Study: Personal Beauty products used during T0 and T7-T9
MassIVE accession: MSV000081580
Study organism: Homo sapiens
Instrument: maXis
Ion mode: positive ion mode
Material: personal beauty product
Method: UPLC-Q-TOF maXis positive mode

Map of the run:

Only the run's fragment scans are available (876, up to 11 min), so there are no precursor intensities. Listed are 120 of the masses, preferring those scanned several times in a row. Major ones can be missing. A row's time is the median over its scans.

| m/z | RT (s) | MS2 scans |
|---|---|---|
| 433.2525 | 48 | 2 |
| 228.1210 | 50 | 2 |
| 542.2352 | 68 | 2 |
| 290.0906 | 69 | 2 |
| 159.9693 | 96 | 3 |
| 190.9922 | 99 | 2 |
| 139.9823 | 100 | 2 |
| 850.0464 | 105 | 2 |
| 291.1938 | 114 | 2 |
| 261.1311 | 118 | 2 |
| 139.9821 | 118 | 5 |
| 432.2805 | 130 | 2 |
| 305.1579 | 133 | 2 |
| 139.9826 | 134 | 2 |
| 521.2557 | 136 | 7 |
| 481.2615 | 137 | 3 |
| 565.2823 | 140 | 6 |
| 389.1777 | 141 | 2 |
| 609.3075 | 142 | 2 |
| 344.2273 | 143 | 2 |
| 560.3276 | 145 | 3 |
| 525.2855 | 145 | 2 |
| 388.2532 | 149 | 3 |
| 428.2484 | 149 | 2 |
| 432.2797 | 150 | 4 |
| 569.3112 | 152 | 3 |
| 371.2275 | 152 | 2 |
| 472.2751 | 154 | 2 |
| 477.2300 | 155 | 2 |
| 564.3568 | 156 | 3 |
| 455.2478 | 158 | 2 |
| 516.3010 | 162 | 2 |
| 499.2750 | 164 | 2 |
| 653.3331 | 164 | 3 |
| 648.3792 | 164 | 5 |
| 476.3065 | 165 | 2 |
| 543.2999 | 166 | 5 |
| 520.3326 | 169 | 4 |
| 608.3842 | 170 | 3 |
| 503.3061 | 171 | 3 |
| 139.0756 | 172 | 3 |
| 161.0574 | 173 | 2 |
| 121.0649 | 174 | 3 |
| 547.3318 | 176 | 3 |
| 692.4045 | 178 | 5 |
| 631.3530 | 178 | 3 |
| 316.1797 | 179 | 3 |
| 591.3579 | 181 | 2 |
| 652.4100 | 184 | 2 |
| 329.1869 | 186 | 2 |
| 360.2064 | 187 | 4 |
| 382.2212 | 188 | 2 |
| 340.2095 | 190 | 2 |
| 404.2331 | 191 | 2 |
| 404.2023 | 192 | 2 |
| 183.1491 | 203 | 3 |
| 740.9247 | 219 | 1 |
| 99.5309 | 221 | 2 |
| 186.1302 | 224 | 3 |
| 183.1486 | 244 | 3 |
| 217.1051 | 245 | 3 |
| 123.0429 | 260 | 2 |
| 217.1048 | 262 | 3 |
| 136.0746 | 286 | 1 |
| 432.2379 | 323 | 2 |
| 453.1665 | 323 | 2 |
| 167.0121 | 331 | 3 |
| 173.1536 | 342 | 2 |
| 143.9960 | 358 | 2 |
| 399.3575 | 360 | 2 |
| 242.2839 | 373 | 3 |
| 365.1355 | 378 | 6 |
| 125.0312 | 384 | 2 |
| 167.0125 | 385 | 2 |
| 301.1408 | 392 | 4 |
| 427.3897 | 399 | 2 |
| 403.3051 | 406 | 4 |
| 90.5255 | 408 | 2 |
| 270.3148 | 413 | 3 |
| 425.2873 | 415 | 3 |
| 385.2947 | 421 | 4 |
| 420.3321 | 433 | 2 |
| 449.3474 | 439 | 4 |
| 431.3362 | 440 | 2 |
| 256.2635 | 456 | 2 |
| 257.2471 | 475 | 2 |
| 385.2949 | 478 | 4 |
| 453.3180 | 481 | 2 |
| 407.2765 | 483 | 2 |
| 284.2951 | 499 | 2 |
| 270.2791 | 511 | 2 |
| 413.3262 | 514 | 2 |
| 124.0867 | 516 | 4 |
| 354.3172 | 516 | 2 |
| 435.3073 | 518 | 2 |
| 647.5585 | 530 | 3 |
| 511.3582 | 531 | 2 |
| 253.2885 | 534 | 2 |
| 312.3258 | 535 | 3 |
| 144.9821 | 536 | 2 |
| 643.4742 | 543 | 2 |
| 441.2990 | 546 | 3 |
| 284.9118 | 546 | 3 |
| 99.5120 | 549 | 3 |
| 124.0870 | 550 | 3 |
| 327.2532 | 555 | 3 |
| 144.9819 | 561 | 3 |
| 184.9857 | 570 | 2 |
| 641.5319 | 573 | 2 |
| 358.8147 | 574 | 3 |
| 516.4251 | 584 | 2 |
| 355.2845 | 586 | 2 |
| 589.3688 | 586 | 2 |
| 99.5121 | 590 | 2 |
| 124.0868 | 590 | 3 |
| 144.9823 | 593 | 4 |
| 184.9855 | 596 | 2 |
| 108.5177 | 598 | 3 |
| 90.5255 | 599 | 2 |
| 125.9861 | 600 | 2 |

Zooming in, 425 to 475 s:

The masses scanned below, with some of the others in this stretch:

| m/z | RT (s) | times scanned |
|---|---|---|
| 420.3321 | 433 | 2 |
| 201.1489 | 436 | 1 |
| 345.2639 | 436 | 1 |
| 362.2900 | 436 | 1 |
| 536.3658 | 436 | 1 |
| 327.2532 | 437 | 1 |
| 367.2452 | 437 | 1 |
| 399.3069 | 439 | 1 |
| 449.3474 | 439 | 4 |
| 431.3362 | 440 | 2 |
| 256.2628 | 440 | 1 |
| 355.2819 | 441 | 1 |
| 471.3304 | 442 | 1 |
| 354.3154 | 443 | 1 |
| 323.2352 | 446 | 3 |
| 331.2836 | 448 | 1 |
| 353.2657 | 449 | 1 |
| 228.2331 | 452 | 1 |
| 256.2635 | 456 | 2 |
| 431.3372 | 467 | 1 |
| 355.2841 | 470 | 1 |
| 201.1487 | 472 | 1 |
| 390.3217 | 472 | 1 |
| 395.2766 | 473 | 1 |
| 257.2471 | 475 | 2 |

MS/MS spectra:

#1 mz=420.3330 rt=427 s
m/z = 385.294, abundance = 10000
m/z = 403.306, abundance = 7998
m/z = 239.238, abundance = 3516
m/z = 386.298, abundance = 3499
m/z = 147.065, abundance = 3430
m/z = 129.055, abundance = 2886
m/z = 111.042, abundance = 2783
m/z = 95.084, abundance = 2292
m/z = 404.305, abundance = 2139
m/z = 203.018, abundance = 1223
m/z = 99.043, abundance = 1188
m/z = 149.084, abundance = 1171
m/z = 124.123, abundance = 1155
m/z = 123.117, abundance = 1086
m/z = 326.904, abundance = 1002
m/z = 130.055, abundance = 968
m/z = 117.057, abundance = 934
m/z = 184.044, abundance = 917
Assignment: [M+NH4]+ of C22H42O6; a weak lead is Span 40, CCCCCCCCCCCCCCCC(=O)OCC(O)C1OCC(O)C1O or something close to it. Estimated probability 0.62. Likely class: Fatty Acyls.
Annotated peaks:
- m/z 403.306 C22H43O6+ (NH3 lost)
- m/z 385.294 C22H41O5+ (H2O + NH3 lost)
- m/z 239.238 C16H31O+
- m/z 147.065 C6H11O4+
- m/z 129.055 C6H9O3+
- m/z 123.117 C9H15+
- m/z 99.043 C5H7O2+

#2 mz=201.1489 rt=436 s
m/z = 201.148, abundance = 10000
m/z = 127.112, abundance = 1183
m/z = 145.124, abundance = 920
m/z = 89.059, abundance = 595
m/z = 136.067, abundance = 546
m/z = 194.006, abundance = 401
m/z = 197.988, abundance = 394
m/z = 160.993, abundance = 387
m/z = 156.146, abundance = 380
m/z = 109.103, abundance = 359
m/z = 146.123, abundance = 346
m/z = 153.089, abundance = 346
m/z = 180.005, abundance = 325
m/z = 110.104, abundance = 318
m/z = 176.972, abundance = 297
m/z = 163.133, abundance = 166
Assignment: Tentative composition C11H21O3+. The call may need more than this one scan.

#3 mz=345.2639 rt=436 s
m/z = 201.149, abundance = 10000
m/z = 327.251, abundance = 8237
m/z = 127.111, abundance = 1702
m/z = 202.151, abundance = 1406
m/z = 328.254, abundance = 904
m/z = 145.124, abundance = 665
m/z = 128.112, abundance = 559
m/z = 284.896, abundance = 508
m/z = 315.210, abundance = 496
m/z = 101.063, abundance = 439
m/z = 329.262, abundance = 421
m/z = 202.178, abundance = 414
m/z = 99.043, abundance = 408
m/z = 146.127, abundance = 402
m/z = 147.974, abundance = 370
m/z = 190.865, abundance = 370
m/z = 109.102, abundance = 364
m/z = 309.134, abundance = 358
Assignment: Tentative composition C19H37O5+. This ion alone may not settle the call. Estimated probability 0.60.
Annotated peaks:
- m/z 327.251 C19H35O4+ (H2O lost)
- m/z 201.149 C11H21O3+
- m/z 127.111 C8H15O+
- m/z 99.043 C5H7O2+

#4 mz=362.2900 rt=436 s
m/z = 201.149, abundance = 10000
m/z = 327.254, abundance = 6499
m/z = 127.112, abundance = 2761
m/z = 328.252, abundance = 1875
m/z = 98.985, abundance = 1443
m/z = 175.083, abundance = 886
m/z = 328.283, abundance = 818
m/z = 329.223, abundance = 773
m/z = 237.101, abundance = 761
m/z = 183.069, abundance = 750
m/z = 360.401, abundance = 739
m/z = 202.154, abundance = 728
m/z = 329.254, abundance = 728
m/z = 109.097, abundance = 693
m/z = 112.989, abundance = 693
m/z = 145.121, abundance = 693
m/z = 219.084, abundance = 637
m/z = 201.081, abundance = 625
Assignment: Tentative composition C19H40NO5+.
Annotated peaks:
- m/z 327.254 C19H35O4+ (H2O + NH3 lost)
- m/z 201.149 C11H21O3+
- m/z 145.121 C8H17O2+
- m/z 127.112 C8H15O+

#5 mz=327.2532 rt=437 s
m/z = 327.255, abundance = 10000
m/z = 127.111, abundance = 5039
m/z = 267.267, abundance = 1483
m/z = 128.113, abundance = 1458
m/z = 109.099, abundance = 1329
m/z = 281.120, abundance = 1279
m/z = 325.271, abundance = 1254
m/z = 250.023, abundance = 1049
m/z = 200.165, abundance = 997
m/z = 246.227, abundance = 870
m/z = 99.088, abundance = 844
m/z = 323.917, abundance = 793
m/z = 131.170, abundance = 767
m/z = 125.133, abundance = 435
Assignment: Tentative composition C19H35O4+.

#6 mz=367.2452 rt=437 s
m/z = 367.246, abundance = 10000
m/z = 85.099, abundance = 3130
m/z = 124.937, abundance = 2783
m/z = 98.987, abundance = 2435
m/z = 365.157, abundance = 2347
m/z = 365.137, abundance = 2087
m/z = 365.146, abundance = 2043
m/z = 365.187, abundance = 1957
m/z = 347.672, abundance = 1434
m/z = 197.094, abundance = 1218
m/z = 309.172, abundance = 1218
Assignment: Ion formula C19H36NaO5+; adduct and structure open. This ion alone may not settle the call. Much of the strong signal is not assigned to this ion.

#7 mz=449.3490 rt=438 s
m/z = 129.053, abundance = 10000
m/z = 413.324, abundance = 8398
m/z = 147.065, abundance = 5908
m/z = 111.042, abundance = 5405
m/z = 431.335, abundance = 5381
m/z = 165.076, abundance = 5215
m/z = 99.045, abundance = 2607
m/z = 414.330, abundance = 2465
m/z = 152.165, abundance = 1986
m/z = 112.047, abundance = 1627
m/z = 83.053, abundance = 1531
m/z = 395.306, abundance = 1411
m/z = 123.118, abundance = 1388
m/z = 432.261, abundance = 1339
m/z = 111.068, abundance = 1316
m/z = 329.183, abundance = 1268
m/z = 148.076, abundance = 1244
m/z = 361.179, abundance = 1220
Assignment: Tentative composition C24H49O7+. Estimated probability 0.54.
Annotated peaks:
- m/z 431.335 C24H47O6+ (H2O lost)
- m/z 413.324 C24H45O5+ (2 H2O lost)
- m/z 165.076 C6H13O5+
- m/z 147.065 C6H11O4+
- m/z 129.053 C6H9O3+
- m/z 123.118 C9H15+
- m/z 99.045 C5H7O2+

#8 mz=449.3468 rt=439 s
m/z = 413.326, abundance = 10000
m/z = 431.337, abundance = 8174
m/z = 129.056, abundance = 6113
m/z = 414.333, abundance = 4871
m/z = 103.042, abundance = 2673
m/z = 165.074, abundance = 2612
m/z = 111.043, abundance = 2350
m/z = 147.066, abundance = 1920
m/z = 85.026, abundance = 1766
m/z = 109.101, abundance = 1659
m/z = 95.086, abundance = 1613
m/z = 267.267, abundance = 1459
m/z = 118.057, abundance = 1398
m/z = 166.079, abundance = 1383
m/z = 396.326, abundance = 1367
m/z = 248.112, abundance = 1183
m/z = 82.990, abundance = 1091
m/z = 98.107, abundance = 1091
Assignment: Tentative composition C24H49O7+. This ion alone may not settle the call. Estimated probability 0.68.
Annotated peaks:
- m/z 431.337 C24H47O6+ (H2O lost)
- m/z 413.326 C24H45O5+ (2 H2O lost)
- m/z 267.267 C18H35O+
- m/z 147.066 C6H11O4+
- m/z 129.056 C6H9O3+
- m/z 111.043 C6H7O2+
- m/z 109.101 C8H13+
- m/z 95.086 C7H11+

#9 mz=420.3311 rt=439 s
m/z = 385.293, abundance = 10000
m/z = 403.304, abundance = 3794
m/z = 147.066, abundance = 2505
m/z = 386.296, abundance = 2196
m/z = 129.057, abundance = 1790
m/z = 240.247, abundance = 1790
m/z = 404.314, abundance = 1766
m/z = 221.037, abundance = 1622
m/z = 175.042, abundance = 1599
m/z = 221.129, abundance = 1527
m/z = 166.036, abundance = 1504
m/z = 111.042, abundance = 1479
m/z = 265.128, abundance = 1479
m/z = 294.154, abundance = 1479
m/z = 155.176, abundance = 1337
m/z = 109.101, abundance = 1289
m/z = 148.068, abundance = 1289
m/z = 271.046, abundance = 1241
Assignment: [M+NH4]+ of C22H42O6; a weak lead is Span 40, CCCCCCCCCCCCCCCC(=O)OCC(O)C1OCC(O)C1O or something close to it.

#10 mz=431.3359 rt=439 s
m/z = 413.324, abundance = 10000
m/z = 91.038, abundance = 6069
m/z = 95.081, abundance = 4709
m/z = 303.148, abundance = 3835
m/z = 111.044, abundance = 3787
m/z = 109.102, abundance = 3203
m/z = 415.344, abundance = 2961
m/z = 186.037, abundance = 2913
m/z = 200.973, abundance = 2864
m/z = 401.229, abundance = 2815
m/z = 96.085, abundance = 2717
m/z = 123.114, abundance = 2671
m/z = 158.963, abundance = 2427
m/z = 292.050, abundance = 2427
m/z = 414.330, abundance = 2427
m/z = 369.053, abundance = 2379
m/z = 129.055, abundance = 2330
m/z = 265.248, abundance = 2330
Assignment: Precursor loses H2O to 413.324. Small ions: 109.102 C8H13+, 91.038 C3H7O3+.

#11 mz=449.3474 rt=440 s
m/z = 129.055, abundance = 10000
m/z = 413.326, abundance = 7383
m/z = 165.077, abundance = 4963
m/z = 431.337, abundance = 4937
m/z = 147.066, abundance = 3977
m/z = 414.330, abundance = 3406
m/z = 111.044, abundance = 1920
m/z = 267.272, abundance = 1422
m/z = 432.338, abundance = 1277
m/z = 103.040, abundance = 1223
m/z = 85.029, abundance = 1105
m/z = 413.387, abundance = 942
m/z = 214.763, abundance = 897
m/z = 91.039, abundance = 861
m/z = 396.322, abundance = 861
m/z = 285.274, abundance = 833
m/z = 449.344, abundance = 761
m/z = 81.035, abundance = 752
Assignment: Tentative composition C24H49O7+. Estimated probability 0.68.
Annotated peaks:
- m/z 449.344 C24H49O7+ (precursor)
- m/z 431.337 C24H47O6+ (H2O lost)
- m/z 413.326 C24H45O5+ (2 H2O lost)
- m/z 147.066 C6H11O4+
- m/z 129.055 C6H9O3+
- m/z 111.044 C6H7O2+
- m/z 91.039 C3H7O3+
- m/z 85.029 C4H5O2+

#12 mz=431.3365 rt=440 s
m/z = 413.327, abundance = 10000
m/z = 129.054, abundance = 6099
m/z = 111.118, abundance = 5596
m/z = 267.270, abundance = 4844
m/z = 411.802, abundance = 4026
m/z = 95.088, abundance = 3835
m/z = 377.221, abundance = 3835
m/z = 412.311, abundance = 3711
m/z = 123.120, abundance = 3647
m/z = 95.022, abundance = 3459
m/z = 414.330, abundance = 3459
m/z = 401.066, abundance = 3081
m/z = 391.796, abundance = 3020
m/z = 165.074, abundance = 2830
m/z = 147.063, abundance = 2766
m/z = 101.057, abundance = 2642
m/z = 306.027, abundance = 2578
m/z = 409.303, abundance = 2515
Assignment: Formula candidates: C24H47O6+, score 0.65; C25H43N4O2+, score 0.12. Top candidate: [M+H]+ of C24H46O6. If C24H47O6+: fragment formulas: 413.327 C24H45O5+, 267.270 C18H35O+, 165.074 C6H13O5+, 129.054 C6H9O3+, 111.118 C8H15+. Precursor loses H2O to 413.327.

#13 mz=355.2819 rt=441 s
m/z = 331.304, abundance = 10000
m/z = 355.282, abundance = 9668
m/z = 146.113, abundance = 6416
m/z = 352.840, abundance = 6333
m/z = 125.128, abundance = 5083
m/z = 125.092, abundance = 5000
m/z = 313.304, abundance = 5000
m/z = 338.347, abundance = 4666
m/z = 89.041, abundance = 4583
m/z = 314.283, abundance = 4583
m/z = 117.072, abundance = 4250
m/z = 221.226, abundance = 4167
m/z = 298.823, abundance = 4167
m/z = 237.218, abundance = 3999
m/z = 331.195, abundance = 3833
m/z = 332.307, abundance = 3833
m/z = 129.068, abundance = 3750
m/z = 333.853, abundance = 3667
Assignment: Tentative composition C21H39O4+. This scan alone may not settle the call. Much of the strong signal is not assigned to this ion.

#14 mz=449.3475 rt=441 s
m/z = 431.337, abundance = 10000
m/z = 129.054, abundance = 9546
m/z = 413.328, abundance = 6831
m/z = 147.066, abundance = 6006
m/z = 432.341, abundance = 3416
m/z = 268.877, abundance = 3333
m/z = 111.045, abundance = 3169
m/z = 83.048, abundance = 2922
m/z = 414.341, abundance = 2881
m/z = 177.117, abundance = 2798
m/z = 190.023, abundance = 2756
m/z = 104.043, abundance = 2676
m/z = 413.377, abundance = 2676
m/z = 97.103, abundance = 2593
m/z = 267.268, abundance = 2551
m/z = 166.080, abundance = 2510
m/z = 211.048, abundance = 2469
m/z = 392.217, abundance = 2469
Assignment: Tentative composition C24H49O7+. Much of the strong signal is not assigned to this ion.

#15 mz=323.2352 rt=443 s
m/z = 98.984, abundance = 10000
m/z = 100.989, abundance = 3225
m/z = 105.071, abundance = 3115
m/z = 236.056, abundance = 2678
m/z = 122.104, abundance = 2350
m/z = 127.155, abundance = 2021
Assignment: Ion formula C16H36O4P+; adduct and structure open. Estimated probability 0.92. Likely class: Organic phosphoric acids and derivatives.
Annotated peaks:
- m/z 105.071 C8H9+
- m/z 98.984 H4O4P+
Structure candidates for C16H35O4P [M+H]+, most likely first:
- Bis(2-ethylhexyl) phosphate, CCCCC(CC)COP(=O)(O)OCC(CC)CCCC 0.15
- hexadecyl dihydrogen phosphate, CCCCCCCCCCCCCCCCOP(=O)(O)O 0.05
- none of these 0.80

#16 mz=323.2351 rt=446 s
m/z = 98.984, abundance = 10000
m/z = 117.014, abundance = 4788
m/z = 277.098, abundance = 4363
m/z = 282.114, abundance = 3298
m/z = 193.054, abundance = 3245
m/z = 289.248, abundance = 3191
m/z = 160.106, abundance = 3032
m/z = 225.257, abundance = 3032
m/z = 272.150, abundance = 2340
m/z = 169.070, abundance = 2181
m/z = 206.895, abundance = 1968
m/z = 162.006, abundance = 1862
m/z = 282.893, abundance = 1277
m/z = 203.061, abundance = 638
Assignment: Tentative composition C16H36O4P+. Much of the strong signal is not assigned to this ion.

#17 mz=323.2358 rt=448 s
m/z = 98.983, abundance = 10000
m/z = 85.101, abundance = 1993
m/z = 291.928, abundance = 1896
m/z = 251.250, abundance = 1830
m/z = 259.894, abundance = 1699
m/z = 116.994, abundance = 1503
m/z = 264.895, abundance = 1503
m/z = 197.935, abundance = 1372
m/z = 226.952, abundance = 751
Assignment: [M+H]+ of C16H35O4P; a weak lead is Bis(2-ethylhexyl) phosphate, CCCCC(CC)COP(=O)(O)OCC(CC)CCCC or something close to it. Estimated probability 0.52. Likely class: Organic phosphoric acids and derivatives.
Annotated peaks:
- m/z 98.983 H4O4P+
- m/z 85.101 C6H13+
Structure candidates for C16H35O4P [M+H]+, most likely first:
- Bis(2-ethylhexyl) phosphate, CCCCC(CC)COP(=O)(O)OCC(CC)CCCC 0.47
- none of these 0.53

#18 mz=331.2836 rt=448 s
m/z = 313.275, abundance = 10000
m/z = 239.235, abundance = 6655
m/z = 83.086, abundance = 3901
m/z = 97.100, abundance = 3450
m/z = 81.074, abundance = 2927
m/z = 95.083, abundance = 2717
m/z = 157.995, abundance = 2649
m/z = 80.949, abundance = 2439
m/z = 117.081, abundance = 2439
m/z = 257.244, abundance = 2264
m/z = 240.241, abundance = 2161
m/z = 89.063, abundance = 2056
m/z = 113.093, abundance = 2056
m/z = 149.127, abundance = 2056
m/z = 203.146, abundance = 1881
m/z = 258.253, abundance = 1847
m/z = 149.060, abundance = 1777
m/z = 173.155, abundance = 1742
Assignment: Tentatively the lipid MG 16:0 (C19H38O4, [M+H]+). Much of the strong signal is not assigned to this ion.

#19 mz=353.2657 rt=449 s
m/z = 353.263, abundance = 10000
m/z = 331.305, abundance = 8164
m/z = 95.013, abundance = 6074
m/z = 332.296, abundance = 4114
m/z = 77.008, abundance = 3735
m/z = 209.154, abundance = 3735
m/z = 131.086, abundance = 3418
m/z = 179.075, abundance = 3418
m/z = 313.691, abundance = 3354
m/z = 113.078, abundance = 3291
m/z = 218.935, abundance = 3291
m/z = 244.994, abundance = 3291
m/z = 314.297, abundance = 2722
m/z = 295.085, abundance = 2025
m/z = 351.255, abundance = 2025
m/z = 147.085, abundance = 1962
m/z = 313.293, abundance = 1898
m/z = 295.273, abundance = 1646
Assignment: Elutes with scan 18, and together they fit one molecule, C19H38O4, as [M+H]+ there and [M+Na]+ here. So this ion is probably C19H38NaO4+.

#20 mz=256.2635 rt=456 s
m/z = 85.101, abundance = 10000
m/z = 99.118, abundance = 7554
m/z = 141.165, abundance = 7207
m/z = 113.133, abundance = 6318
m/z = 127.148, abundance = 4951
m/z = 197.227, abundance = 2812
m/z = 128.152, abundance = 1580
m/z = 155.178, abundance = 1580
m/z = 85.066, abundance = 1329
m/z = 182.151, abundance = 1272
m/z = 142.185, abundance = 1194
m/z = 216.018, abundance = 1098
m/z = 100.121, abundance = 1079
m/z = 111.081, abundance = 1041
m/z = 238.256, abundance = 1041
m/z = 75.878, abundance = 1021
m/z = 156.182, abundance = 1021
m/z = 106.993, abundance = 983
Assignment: Ion formula C16H34NO+; adduct and structure open. Estimated probability 1.00.
Annotated peaks:
- m/z 197.227 C14H29+ (C2H5NO lost)
- m/z 155.178 C11H23+
- m/z 127.148 C9H19+
- m/z 113.133 C8H17+
- m/z 111.081 C7H11O+
- m/z 99.118 C7H15+
- m/z 85.101 C6H13+
- m/z 85.066 C5H9O+

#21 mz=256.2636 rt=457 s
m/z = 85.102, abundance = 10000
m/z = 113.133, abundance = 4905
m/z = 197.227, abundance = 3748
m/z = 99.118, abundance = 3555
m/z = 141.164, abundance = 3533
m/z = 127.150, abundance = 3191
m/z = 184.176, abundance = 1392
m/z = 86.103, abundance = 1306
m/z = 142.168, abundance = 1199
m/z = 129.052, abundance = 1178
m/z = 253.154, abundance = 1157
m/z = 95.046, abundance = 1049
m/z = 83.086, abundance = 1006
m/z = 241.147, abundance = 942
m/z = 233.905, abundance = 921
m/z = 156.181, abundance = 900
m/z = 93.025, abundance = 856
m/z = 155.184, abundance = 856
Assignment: Tentative composition C16H34NO+. This scan alone may not settle the call. Estimated probability 0.83.
Annotated peaks:
- m/z 197.227 C14H29+ (C2H5NO lost)
- m/z 141.164 C10H21+
- m/z 113.133 C8H17+
- m/z 85.102 C6H13+
- m/z 83.086 C6H11+

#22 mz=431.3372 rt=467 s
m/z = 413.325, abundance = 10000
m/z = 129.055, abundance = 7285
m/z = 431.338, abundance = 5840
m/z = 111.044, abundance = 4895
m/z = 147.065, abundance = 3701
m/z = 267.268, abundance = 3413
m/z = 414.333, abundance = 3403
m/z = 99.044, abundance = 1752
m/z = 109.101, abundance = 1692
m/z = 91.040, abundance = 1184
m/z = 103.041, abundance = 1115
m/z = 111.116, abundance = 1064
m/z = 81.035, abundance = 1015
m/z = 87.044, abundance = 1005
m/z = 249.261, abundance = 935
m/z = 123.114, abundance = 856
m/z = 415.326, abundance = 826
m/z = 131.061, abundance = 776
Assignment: Tentative composition C24H47O6+. Estimated probability 0.89.
Annotated peaks:
- m/z 431.338 C24H47O6+ (precursor)
- m/z 413.325 C24H45O5+ (H2O lost)
- m/z 267.268 C18H35O+
- m/z 147.065 C6H11O4+
- m/z 129.055 C6H9O3+
- m/z 111.116 C8H15+
- m/z 111.044 C6H7O2+
- m/z 109.101 C8H13+
- m/z 99.044 C5H7O2+
- m/z 91.040 C3H7O3+
- m/z 87.044 C4H7O2+
- m/z 81.035 C5H5O+

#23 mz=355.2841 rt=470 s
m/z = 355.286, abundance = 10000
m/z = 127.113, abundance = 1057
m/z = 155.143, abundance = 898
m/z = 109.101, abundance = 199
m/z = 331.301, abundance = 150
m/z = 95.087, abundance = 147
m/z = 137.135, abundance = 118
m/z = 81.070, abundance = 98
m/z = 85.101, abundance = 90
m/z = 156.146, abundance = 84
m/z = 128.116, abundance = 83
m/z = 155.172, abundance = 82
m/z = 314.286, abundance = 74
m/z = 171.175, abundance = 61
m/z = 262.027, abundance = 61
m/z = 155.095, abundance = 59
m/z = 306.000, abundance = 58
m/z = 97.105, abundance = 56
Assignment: Ion formula C21H39O4+; adduct and structure open. Estimated probability 1.00. Likely class: Glycerolipids. May be an in-source fragment.
Annotated peaks:
- m/z 355.286 C21H39O4+ (precursor)
- m/z 171.175 C11H23O+
- m/z 155.143 C10H19O+
- m/z 127.113 C8H15O+
- m/z 109.101 C8H13+
- m/z 95.087 C7H11+
- m/z 85.101 C6H13+
- m/z 81.070 C6H9+

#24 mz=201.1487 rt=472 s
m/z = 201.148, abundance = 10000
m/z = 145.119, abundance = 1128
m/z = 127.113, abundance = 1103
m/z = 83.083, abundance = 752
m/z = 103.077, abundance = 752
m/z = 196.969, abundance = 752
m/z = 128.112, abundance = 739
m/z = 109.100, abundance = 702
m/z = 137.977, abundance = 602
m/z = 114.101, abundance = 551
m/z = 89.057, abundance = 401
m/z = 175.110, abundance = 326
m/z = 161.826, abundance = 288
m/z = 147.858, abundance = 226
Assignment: Tentative composition C11H21O3+. This scan alone may not settle the call.

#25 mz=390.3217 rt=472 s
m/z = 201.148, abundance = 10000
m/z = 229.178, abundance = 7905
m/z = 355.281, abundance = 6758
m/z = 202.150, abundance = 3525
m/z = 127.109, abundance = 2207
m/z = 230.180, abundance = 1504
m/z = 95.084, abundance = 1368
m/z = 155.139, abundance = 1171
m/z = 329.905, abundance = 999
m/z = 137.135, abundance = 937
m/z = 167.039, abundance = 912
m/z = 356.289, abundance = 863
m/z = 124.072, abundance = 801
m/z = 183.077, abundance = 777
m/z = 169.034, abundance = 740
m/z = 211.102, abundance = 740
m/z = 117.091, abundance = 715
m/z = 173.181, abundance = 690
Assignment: Tentative composition C21H44NO5+.
Annotated peaks:
- m/z 355.281 C21H39O4+ (H2O + NH3 lost)
- m/z 229.178 C13H25O3+
- m/z 201.148 C11H21O3+
- m/z 117.091 C6H13O2+
- m/z 95.084 C7H11+

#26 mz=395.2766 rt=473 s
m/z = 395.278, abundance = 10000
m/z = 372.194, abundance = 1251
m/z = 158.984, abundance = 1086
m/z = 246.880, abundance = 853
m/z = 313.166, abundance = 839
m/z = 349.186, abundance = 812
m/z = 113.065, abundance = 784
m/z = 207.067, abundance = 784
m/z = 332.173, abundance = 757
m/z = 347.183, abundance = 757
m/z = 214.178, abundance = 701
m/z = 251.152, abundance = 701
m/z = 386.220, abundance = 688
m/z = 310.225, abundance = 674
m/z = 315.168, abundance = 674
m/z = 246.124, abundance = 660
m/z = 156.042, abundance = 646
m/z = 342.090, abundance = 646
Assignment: Tentative composition C21H40NaO5+. This ion alone may not settle the call.

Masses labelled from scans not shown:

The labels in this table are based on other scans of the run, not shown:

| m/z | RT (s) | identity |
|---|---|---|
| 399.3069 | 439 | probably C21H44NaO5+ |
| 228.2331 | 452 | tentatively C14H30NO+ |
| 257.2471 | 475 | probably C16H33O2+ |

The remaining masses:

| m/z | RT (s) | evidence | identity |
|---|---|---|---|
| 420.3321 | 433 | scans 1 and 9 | tentatively Span 40 or an isomer, C22H42O6 [M+NH4]+, usually a lab contaminant |
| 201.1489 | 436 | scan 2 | tentatively C11H21O3+ |
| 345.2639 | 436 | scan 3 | tentatively C19H37O5+ |
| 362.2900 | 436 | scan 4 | tentatively C19H40NO5+ |
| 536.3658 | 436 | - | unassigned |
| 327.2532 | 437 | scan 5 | tentatively C19H35O4+ |
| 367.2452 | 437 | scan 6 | probably C19H36NaO5+ (the spectrum may be mixed) |
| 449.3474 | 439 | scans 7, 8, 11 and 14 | tentatively C24H49O7+ |
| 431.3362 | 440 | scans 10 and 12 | unassigned |
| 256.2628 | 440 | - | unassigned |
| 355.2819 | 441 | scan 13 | tentatively C21H39O4+ (the spectrum may be mixed) |
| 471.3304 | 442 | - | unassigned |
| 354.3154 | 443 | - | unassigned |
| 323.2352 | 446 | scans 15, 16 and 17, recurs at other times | tentatively Bis(2-ethylhexyl) phosphate or an isomer, C16H35O4P [M+H]+, usually a lab contaminant (perhaps background, or a peak's tail) |
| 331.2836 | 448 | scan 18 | tentatively MG 16:0, C19H38O4 [M+H]+ (the spectrum may be mixed) |
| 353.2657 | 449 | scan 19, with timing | probably [M+Na]+ of the molecule that gives 331.2836 (tentatively MG 16:0) |
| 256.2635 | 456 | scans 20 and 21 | C16H34NO+ |
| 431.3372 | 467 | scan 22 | tentatively C24H47O6+ |
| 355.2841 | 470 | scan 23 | C21H39O4+ |
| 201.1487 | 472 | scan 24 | tentatively C11H21O3+ |
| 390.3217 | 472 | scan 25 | tentatively C21H44NO5+ |
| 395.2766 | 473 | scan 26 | tentatively C21H40NaO5+ |

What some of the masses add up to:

- At 448 s, 2 masses probably come from one molecule, tentatively MG 16:0 (C19H38O4): 331.2836 [M+H]+ and 353.2657 [M+Na]+.